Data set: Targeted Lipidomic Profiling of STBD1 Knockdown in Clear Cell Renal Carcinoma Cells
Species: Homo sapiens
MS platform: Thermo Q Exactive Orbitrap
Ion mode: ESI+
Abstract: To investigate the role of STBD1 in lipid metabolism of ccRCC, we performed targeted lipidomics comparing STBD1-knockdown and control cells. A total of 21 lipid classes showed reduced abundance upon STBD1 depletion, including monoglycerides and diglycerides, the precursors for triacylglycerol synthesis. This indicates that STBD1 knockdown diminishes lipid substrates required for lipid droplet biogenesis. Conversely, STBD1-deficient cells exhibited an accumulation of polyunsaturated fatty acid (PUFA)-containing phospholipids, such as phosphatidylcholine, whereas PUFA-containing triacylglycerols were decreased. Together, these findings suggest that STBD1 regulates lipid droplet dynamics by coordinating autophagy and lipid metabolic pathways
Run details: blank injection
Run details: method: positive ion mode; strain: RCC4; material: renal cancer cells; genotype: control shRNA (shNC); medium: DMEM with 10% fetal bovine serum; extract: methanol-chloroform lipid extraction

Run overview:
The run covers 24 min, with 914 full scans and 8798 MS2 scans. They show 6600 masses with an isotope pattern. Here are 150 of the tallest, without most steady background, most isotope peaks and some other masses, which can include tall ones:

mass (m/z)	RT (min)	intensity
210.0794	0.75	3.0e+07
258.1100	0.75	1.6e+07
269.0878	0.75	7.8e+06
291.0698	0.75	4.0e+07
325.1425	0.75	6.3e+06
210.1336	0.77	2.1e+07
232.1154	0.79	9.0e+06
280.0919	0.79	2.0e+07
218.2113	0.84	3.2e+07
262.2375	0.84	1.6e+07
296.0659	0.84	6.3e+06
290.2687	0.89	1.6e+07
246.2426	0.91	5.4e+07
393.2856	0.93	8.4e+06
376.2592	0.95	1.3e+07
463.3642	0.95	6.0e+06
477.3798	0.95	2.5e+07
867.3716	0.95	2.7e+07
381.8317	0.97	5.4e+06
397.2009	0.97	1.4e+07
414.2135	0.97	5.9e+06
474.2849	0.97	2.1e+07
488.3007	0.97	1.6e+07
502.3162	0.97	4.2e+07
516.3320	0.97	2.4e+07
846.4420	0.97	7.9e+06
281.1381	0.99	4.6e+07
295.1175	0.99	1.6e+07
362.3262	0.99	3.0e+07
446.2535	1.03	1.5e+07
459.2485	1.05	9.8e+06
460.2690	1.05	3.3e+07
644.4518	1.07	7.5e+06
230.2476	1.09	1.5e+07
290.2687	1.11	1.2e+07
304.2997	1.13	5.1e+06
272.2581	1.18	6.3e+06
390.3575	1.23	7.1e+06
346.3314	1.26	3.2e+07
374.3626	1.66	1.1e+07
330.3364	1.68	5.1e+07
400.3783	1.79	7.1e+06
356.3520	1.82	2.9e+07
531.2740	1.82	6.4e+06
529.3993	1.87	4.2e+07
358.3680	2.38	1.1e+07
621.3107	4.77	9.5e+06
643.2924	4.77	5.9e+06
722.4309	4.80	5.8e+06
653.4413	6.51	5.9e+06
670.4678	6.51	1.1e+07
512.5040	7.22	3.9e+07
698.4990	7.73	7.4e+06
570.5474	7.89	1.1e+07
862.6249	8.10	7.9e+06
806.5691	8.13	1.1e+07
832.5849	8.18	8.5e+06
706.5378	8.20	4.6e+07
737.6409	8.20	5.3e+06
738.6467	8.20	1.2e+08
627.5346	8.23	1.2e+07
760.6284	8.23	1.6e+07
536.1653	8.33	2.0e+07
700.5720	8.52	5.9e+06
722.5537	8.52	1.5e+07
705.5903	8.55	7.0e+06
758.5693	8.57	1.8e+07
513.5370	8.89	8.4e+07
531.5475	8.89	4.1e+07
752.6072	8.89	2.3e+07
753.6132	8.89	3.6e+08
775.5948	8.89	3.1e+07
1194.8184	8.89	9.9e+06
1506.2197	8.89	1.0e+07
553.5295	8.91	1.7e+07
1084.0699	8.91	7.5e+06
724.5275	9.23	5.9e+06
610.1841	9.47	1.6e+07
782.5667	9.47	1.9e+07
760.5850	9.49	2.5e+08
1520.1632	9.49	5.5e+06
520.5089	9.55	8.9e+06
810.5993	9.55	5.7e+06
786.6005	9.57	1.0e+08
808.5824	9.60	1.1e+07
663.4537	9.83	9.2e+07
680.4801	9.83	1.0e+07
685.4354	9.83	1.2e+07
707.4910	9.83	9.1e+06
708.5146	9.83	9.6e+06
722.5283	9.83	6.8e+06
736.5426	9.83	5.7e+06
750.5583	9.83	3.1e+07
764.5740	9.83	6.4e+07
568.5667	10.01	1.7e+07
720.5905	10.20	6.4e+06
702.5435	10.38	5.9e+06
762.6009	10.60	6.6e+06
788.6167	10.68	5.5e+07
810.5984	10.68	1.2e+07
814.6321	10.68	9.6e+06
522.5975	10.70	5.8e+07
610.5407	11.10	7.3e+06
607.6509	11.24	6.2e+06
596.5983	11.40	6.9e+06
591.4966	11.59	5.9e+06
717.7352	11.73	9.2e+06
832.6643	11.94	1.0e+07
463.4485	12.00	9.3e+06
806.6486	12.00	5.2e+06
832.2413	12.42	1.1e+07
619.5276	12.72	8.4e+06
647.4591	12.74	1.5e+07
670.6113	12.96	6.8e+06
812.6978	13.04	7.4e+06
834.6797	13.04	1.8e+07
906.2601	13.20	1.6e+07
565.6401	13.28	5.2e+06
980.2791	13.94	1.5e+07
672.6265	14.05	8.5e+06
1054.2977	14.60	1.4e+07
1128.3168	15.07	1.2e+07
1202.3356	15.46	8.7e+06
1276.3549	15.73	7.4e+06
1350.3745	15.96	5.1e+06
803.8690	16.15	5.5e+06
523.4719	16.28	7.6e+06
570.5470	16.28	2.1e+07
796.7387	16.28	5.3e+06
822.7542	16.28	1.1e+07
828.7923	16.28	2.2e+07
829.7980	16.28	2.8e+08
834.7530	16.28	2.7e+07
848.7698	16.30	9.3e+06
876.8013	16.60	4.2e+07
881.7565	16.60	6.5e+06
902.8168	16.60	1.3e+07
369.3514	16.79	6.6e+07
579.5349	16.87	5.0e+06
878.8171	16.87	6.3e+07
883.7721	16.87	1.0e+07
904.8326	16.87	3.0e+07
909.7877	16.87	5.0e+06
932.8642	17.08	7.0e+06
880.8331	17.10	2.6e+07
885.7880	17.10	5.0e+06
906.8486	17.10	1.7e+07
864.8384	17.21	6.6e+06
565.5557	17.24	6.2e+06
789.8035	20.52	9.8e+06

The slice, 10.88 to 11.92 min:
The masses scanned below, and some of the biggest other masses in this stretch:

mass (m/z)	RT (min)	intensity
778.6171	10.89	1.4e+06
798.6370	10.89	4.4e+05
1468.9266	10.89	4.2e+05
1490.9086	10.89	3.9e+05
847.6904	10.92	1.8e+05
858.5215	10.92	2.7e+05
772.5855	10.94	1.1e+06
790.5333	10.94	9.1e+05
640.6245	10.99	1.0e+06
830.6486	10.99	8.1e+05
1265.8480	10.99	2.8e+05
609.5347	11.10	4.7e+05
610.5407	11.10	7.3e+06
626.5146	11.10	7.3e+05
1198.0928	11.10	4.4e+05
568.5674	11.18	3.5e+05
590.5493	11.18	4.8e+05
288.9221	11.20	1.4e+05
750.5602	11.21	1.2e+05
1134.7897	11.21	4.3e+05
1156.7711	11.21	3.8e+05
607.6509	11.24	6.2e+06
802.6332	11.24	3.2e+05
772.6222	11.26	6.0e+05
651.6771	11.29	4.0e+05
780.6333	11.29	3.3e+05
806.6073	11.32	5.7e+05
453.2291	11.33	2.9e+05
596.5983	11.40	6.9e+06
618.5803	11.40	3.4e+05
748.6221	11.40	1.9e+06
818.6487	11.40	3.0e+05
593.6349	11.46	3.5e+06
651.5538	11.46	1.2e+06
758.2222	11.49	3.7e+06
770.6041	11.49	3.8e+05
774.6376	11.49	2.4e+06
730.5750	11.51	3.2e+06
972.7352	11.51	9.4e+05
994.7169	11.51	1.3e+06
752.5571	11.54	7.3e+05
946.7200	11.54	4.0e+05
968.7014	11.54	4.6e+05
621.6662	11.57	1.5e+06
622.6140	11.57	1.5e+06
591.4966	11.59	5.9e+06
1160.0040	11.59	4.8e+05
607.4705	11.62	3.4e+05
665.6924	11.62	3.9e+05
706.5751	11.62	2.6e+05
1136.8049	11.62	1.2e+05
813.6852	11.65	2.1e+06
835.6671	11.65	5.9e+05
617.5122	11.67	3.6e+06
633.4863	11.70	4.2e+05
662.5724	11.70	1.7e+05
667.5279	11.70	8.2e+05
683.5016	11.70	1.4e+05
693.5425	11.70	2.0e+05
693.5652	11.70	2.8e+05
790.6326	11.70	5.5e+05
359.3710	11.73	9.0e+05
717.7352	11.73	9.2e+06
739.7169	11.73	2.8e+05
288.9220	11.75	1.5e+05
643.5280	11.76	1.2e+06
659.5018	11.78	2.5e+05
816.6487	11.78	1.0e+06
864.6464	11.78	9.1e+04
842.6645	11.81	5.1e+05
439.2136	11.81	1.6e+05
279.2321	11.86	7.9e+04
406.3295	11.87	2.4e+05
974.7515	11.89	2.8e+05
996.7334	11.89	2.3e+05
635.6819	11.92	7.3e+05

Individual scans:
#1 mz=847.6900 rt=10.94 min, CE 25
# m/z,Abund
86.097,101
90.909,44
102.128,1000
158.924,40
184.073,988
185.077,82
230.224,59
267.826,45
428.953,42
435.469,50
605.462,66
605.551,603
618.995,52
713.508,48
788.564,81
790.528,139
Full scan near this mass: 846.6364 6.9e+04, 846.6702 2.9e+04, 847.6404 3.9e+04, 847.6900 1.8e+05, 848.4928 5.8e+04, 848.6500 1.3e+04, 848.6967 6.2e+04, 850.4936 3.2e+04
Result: Low-mass fragments fit 102.128 C6H16N+, 86.097 C5H12N+.

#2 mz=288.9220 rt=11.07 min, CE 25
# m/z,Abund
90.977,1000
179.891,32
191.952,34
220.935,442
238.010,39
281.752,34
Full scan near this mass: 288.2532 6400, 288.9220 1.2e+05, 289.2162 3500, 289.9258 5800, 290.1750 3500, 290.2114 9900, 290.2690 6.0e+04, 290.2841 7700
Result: Reads as inorganic or metal-containing ion. Estimated probability 0.65.

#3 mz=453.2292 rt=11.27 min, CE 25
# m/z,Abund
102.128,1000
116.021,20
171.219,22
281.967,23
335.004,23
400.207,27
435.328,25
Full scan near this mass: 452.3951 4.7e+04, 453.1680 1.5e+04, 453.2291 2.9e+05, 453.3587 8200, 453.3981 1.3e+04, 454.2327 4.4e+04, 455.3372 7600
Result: Low-mass fragments fit 102.128 C6H16N+.

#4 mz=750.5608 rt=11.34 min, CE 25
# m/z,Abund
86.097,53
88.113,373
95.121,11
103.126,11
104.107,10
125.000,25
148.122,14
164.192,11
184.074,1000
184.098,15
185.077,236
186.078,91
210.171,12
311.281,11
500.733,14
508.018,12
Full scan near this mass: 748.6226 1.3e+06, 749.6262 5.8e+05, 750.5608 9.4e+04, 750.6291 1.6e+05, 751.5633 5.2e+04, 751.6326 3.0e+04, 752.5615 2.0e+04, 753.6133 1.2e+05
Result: Low-mass fragments fit 88.113 C5H14N+, 86.097 C5H12N+. The spectrum may be mixed.

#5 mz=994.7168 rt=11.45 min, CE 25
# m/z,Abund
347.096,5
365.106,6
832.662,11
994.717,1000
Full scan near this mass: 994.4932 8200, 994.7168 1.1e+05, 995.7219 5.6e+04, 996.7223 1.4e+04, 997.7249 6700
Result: C54H101NNaO13+; most likely C54H101NO13 as [M+Na]+. No structure assigned. Estimated probability 0.97. Likely class: Sphingolipids.

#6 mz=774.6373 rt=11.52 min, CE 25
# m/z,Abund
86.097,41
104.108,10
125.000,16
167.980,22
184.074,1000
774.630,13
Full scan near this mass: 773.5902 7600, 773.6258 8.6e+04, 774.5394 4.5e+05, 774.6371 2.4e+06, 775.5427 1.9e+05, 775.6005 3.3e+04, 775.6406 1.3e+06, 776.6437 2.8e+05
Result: ether phosphatidylcholine; PC O-36:1; C44H88NO7P; [M+H]+.
Peak formulas, by exact mass:
  86.097 C5H12N+
  184.074 C5H15NO4P+

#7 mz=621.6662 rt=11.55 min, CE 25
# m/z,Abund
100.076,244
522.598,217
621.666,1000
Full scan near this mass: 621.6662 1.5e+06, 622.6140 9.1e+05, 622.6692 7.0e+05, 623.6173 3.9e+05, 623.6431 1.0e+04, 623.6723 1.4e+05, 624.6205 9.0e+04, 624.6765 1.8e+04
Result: Tentative composition C41H85N2O+. Estimated probability 0.80.
Peak formulas, by exact mass:
  100.076 C5H10NO+
  621.666 C41H85N2O+ (precursor)
Possible structures for C41H84N2O [M+H]+ (probability):
  0.18 N-[3-(dioctadecylamino)propyl]acetamide, CCCCCCCCCCCCCCCCCCN(CCCCCCCCCCCCCCCCCC)CCCNC(C)=O
  0.07 CCCCCCCCCCCCCCCCCCN(CCCCCCCCCCCCCCCCCC)CCNC(=O)CC (in silico)
  0.75 none of these

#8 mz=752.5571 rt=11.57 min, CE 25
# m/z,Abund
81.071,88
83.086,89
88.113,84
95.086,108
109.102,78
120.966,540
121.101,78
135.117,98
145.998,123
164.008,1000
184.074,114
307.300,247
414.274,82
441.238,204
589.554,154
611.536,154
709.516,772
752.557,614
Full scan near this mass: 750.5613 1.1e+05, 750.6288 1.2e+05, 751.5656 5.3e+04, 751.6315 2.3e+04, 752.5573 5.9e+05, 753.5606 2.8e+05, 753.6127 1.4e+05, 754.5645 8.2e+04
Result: Ion formula C41H80NNaO7P+; adduct and structure open. Estimated probability 0.96. Likely class: Glycerophospholipids. This ion alone may not settle the call.
Peak formulas, by exact mass:
  81.071 C6H9+
  83.086 C6H11+
  88.113 C5H14N+
  95.086 C7H11+
  109.102 C8H13+
  121.101 C9H13+
  135.117 C10H15+
  145.998 C2H6NNaO3P+
  164.008 C2H8NNaO4P+
  307.300 C21H39O+
  589.554 C37H74NaO3+
  709.516 C39H75NaO7P+ (loss of C2H5N)
  752.557 C41H80NNaO7P+ (precursor)

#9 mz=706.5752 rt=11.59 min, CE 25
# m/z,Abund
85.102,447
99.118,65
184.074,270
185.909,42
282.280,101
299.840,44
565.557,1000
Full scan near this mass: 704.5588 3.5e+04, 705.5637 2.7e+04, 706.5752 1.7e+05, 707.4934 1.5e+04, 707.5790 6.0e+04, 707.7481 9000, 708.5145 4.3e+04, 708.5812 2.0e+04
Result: Ion formula C39H81NO7P+; adduct and structure open. Estimated probability 0.99. Likely class: Glycerophospholipids.
Peak formulas, by exact mass:
  85.102 C6H13+
  99.118 C7H15+
  184.074 C5H15NO4P+
  282.280 C18H36NO+
  565.557 C37H73O3+

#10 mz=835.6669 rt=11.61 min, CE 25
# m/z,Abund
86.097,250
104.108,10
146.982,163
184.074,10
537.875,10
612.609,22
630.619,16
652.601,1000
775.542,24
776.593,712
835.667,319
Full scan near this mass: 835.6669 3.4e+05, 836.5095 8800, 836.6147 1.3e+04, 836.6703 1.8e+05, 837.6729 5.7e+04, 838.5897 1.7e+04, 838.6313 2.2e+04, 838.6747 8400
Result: Ion formula C47H93N2NaO6P+; adduct and structure open.

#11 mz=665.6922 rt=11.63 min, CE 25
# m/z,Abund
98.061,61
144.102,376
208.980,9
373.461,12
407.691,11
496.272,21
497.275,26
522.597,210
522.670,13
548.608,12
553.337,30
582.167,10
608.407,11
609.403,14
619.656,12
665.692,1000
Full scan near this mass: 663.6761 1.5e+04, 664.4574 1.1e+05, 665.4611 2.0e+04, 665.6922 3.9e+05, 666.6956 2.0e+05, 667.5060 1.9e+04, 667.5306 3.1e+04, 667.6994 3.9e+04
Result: Low-mass fragments fit 144.102 C7H14NO2+, 98.061 C5H8NO+.

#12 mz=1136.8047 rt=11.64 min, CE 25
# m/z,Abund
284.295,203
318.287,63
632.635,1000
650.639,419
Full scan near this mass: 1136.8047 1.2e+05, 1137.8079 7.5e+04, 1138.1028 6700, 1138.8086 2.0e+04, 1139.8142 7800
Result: Ion formula C60H114NO18+; adduct and structure open.

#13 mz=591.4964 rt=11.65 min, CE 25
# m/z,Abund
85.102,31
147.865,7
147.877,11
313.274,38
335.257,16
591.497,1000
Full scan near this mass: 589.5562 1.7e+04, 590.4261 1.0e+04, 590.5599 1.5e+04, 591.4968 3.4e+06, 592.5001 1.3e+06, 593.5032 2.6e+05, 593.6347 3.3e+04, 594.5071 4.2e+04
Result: Ion formula C35H68NaO5+; adduct and structure open.

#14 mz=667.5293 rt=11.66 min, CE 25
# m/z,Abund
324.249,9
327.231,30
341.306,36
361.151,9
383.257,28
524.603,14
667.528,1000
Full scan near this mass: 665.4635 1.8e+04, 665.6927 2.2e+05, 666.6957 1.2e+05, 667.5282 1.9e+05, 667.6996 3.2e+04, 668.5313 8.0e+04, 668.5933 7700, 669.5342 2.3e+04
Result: Tentative composition C41H72NaO5+.
Peak formulas, by exact mass:
  327.231 C20H32NaO2+
  341.306 C21H41O3+
  383.257 C23H36NaO3+
  667.528 C41H72NaO5+ (precursor)

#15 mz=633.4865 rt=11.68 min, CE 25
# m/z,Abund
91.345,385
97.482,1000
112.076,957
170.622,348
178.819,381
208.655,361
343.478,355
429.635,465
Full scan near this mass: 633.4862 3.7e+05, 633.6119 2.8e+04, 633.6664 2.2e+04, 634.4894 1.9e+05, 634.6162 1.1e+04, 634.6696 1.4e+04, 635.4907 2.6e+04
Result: Tentative composition C37H70KO5+. This ion alone may not settle the call.

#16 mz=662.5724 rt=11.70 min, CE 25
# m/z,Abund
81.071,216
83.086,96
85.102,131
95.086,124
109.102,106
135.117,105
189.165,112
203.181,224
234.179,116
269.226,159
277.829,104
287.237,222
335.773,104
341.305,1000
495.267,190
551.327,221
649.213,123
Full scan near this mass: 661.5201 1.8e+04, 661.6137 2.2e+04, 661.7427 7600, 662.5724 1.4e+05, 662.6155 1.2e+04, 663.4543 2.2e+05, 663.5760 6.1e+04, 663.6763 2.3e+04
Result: Elutes with scan 14, and together they fit one molecule, C41H72O5, as [M+Na]+ there and [M+NH4]+ here. That would make the ion C41H76NO5+.

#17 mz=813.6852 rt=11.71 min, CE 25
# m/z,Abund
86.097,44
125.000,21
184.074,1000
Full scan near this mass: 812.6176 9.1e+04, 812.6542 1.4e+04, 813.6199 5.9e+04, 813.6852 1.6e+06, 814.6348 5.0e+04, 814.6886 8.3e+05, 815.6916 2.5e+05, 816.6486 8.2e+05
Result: [M+H]+ of SM 42:2;O2, C47H93N2O6P. Estimated probability 0.97.
Peak formulas, by exact mass:
  86.097 C5H12N+
  184.074 C5H15NO4P+

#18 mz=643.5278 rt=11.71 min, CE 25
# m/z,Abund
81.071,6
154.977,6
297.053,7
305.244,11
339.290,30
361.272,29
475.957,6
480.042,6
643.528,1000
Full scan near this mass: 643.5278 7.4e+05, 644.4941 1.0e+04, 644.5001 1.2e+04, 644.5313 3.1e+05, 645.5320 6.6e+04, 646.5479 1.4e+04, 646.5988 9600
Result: C39H72NaO5+; most likely C39H72O5 as [M+Na]+. No structure assigned. Estimated probability 0.95. Likely class: Glycerolipids.
Peak formulas, by exact mass:
  81.071 C6H9+
  339.290 C21H39O3+
  361.272 C21H38NaO3+
  643.528 C39H72NaO5+ (precursor)

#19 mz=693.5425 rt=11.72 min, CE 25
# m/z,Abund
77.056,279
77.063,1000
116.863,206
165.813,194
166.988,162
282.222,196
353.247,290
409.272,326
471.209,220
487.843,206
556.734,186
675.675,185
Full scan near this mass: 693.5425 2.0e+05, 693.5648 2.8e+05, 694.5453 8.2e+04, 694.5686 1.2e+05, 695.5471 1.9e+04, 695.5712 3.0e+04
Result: Ion formula C43H74NaO5+; adduct and structure open. This ion alone may not settle the call. The spectrum may be mixed.

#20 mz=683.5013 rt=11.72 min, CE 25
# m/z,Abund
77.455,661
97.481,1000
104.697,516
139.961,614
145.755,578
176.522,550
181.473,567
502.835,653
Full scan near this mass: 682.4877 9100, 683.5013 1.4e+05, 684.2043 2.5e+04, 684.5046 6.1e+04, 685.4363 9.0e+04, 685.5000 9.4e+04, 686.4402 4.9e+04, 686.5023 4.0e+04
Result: Comes out with scan 14, and together they fit one molecule, C41H72O5, as [M+Na]+ there and [M+K]+ here. That would make the ion C41H72KO5+.

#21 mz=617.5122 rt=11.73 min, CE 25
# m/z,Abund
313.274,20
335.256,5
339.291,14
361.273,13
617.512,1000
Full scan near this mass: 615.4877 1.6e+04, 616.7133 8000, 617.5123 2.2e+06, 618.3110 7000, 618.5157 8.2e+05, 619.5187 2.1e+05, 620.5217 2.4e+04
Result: Ion formula C37H70NaO5+; adduct and structure open. Estimated probability 1.00. Likely class: Glycerolipids.
Peak formulas, by exact mass:
  339.291 C21H39O3+
  361.273 C21H38NaO3+
  617.512 C37H70NaO5+ (precursor)

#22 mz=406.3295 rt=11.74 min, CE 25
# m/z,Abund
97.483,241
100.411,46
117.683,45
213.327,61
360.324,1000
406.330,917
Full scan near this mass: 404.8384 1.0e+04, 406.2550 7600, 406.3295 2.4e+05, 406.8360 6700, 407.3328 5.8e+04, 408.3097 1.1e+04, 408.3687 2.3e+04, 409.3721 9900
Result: Tentative composition C23H45NNaO3+. A better scan would help confirm this.

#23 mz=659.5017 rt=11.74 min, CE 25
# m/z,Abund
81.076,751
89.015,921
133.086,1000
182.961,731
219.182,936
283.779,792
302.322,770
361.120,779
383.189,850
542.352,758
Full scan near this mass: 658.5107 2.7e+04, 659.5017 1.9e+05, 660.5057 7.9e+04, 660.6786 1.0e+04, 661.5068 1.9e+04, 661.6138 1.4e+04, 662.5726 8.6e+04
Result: Appears at about the same time as scan 18, and together they fit one molecule, C39H72O5, as [M+Na]+ there and [M+K]+ here. That would make the ion C39H72KO5+.

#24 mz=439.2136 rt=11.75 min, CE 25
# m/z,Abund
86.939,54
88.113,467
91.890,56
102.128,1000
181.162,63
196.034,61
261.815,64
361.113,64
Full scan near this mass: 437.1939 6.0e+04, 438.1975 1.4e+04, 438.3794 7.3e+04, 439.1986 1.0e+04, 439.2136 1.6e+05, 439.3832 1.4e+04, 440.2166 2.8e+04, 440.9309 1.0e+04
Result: Low-mass fragments fit 102.128 C6H16N+, 88.113 C5H14N+.

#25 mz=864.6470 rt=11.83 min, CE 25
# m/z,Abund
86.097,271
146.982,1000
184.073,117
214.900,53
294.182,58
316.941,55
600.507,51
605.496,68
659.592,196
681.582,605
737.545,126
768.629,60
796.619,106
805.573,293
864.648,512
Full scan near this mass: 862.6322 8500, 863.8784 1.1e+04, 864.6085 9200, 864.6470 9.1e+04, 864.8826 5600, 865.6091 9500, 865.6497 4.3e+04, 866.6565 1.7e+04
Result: C48H92NNaO8P+; most likely C48H92NO8P as [M+Na]+. No structure assigned. Estimated probability 0.86. Likely class: Glycerophospholipids.
Peak formulas, by exact mass:
  86.097 C5H12N+
  146.982 C2H5NaO4P+
  805.573 C45H83NaO8P+ (loss of C3H9N)
  864.648 C48H92NNaO8P+ (precursor)

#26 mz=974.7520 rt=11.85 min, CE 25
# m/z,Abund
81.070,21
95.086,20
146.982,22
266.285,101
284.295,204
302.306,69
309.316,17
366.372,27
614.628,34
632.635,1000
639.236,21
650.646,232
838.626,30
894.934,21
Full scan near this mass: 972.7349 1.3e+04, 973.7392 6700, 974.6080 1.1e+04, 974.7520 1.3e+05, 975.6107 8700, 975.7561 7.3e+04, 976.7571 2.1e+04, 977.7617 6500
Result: Ion formula C54H104NO13+; adduct and structure open.

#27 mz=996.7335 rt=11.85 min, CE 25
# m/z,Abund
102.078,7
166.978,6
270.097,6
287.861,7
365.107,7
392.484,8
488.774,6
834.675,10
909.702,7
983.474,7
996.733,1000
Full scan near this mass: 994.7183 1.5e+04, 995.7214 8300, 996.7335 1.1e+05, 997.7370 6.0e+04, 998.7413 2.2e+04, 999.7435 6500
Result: Ion formula C54H103NNaO13+; adduct and structure open. This ion alone may not settle the call.

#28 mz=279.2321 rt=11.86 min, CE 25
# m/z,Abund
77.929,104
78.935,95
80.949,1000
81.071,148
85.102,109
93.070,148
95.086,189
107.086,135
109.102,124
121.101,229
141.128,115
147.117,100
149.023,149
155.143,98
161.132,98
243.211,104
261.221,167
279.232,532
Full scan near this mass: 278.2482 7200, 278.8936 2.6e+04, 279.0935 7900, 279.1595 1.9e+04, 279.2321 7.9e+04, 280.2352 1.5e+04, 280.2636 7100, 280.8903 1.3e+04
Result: Ion formula C18H31O2+; adduct and structure open.

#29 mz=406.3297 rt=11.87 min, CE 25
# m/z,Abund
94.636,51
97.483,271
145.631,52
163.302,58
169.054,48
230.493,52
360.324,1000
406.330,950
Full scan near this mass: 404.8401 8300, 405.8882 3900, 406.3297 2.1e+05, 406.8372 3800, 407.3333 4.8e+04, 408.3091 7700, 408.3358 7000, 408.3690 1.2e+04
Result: Tentative composition C23H45NNaO3+. A better scan would help confirm this.

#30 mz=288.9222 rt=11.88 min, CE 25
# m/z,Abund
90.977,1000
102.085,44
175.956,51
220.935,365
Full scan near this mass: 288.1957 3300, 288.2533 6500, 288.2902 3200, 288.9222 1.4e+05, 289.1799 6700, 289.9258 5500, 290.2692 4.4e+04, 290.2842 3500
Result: Reads as inorganic or metal-containing ion. Estimated probability 0.65.

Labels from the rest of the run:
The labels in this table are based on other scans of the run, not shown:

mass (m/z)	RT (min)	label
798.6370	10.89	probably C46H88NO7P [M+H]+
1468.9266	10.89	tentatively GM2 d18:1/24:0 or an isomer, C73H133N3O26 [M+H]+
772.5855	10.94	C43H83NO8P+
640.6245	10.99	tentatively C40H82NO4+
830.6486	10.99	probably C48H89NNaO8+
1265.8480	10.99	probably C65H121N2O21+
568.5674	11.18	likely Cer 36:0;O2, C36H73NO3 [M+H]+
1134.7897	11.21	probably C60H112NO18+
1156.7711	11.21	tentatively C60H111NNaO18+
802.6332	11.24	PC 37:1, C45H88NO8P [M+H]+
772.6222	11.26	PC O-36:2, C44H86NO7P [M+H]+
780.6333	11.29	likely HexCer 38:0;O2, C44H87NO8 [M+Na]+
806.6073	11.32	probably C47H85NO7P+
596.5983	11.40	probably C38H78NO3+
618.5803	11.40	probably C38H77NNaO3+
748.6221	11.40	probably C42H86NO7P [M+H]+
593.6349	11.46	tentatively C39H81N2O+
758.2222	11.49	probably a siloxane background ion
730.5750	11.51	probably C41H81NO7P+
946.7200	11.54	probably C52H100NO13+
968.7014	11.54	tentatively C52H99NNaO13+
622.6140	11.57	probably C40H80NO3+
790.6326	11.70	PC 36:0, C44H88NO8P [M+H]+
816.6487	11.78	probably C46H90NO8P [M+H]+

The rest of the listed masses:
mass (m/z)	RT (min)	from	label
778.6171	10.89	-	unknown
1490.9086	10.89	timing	probably [M+Na]+ of the molecule that gives 1468.9266 (tentatively GM2 d18:1/24:0 or an isomer)
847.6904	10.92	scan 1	unknown
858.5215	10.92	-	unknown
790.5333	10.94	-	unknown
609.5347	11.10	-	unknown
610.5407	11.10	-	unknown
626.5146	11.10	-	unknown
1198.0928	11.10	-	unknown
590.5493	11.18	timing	probably [M+Na]+ of the molecule that gives 568.5674 (likely Cer 36:0;O2)
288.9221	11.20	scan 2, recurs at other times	probably an inorganic or metal-containing ion (perhaps background, or a peak's tail)
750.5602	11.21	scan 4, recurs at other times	unknown (perhaps background, or a peak's tail)
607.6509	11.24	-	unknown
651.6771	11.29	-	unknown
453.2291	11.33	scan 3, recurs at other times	unknown (perhaps background, or a peak's tail)
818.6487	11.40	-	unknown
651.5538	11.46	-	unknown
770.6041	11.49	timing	probably [M+Na]+ of the molecule that gives 748.6221 (C42H86NO7P)
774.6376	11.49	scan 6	PC O-36:1, C44H88NO7P [M+H]+
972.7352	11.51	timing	probably [M+H]+ of the molecule that gives 994.7169 (C54H101NO13)
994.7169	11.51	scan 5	probably C54H101NO13 [M+Na]+
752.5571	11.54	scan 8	probably C41H80NNaO7P+
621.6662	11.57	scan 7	tentatively C41H85N2O+
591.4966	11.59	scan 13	probably C35H68NaO5+, which with 607.4705 and 1160.0040 fits [M+Na]+ of C35H68O5
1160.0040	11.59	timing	probably [2M+Na]+ of the molecule that gives 591.4966 (C35H68O5)
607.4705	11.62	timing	probably [M+K]+ of the molecule that gives 591.4966 (C35H68O5)
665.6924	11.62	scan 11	unknown
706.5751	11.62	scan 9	C39H81NO7P+
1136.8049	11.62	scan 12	probably C60H114NO18+
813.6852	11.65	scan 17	SM 42:2;O2, C47H93N2O6P [M+H]+
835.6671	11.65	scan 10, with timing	probably [M+Na]+ of the molecule that gives 813.6852 (SM 42:2;O2)
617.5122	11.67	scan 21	C37H70NaO5+
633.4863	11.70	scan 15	tentatively C37H70KO5+
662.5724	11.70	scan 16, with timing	probably [M+NH4]+ of the molecule that gives 667.5279 (tentatively C41H72O5)
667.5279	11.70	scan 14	tentatively C41H72NaO5+, which with 662.5724 and 683.5016 fits [M+Na]+ of C41H72O5
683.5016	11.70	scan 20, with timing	probably [M+K]+ of the molecule that gives 667.5279 (tentatively C41H72O5)
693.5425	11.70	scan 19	probably C43H74NaO5+ (the spectrum may be mixed)
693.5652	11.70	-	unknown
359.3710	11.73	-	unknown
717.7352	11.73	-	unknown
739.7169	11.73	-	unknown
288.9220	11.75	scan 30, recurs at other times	probably an inorganic or metal-containing ion (perhaps background, or a peak's tail)
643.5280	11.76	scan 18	probably C39H72O5 [M+Na]+
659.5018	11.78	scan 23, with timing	probably [M+K]+ of the molecule that gives 643.5280 (C39H72O5)
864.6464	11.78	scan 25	probably C48H92NO8P [M+Na]+
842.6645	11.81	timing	probably [M+H]+ of the molecule that gives 864.6464 (C48H92NO8P)
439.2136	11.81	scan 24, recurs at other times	unknown (perhaps background, or a peak's tail)
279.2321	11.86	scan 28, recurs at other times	probably C18H31O2+ (perhaps background, or a peak's tail)
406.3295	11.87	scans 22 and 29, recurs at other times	tentatively C23H45NNaO3+ (perhaps background, or a peak's tail)
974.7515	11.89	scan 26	probably C54H104NO13+
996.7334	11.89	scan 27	probably C54H103NNaO13+
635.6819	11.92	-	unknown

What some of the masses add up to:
- At 10.89 min, 2 masses probably come from one molecule, tentatively GM2 d18:1/24:0 or an isomer (C73H133N3O26): 1468.9266 [M+H]+ and 1490.9086 [M+Na]+.
- At 11.18 min, 2 masses probably come from one molecule, likely Cer 36:0;O2 (C36H73NO3): 568.5674 [M+H]+ and 590.5493 [M+Na]+.
- At 11.40 min, 2 masses probably come from one molecule, C42H86NO7P: 748.6221 [M+H]+ and 770.6041 [M+Na]+.
- At 11.51 min, 2 masses probably come from one molecule, C54H101NO13: 994.7169 [M+Na]+ and 972.7352 [M+H]+.
- At 11.59 min, 3 masses probably come from one molecule, C35H68O5: 591.4966 [M+Na]+, 607.4705 [M+K]+ and 1160.0040 [2M+Na]+.
- At 11.65 min, 2 masses probably come from one molecule, SM 42:2;O2 (C47H93N2O6P): 813.6852 [M+H]+ and 835.6671 [M+Na]+.
- At 11.70 min, 3 masses probably come from one molecule, C41H72O5: 667.5279 [M+Na]+, 662.5724 [M+NH4]+ and 683.5016 [M+K]+.
- At 11.76 min, 2 masses probably come from one molecule, C39H72O5: 643.5280 [M+Na]+ and 659.5018 [M+K]+.
- At 11.78 min, 2 masses probably come from one molecule, C48H92NO8P: 864.6464 [M+Na]+ and 842.6645 [M+H]+.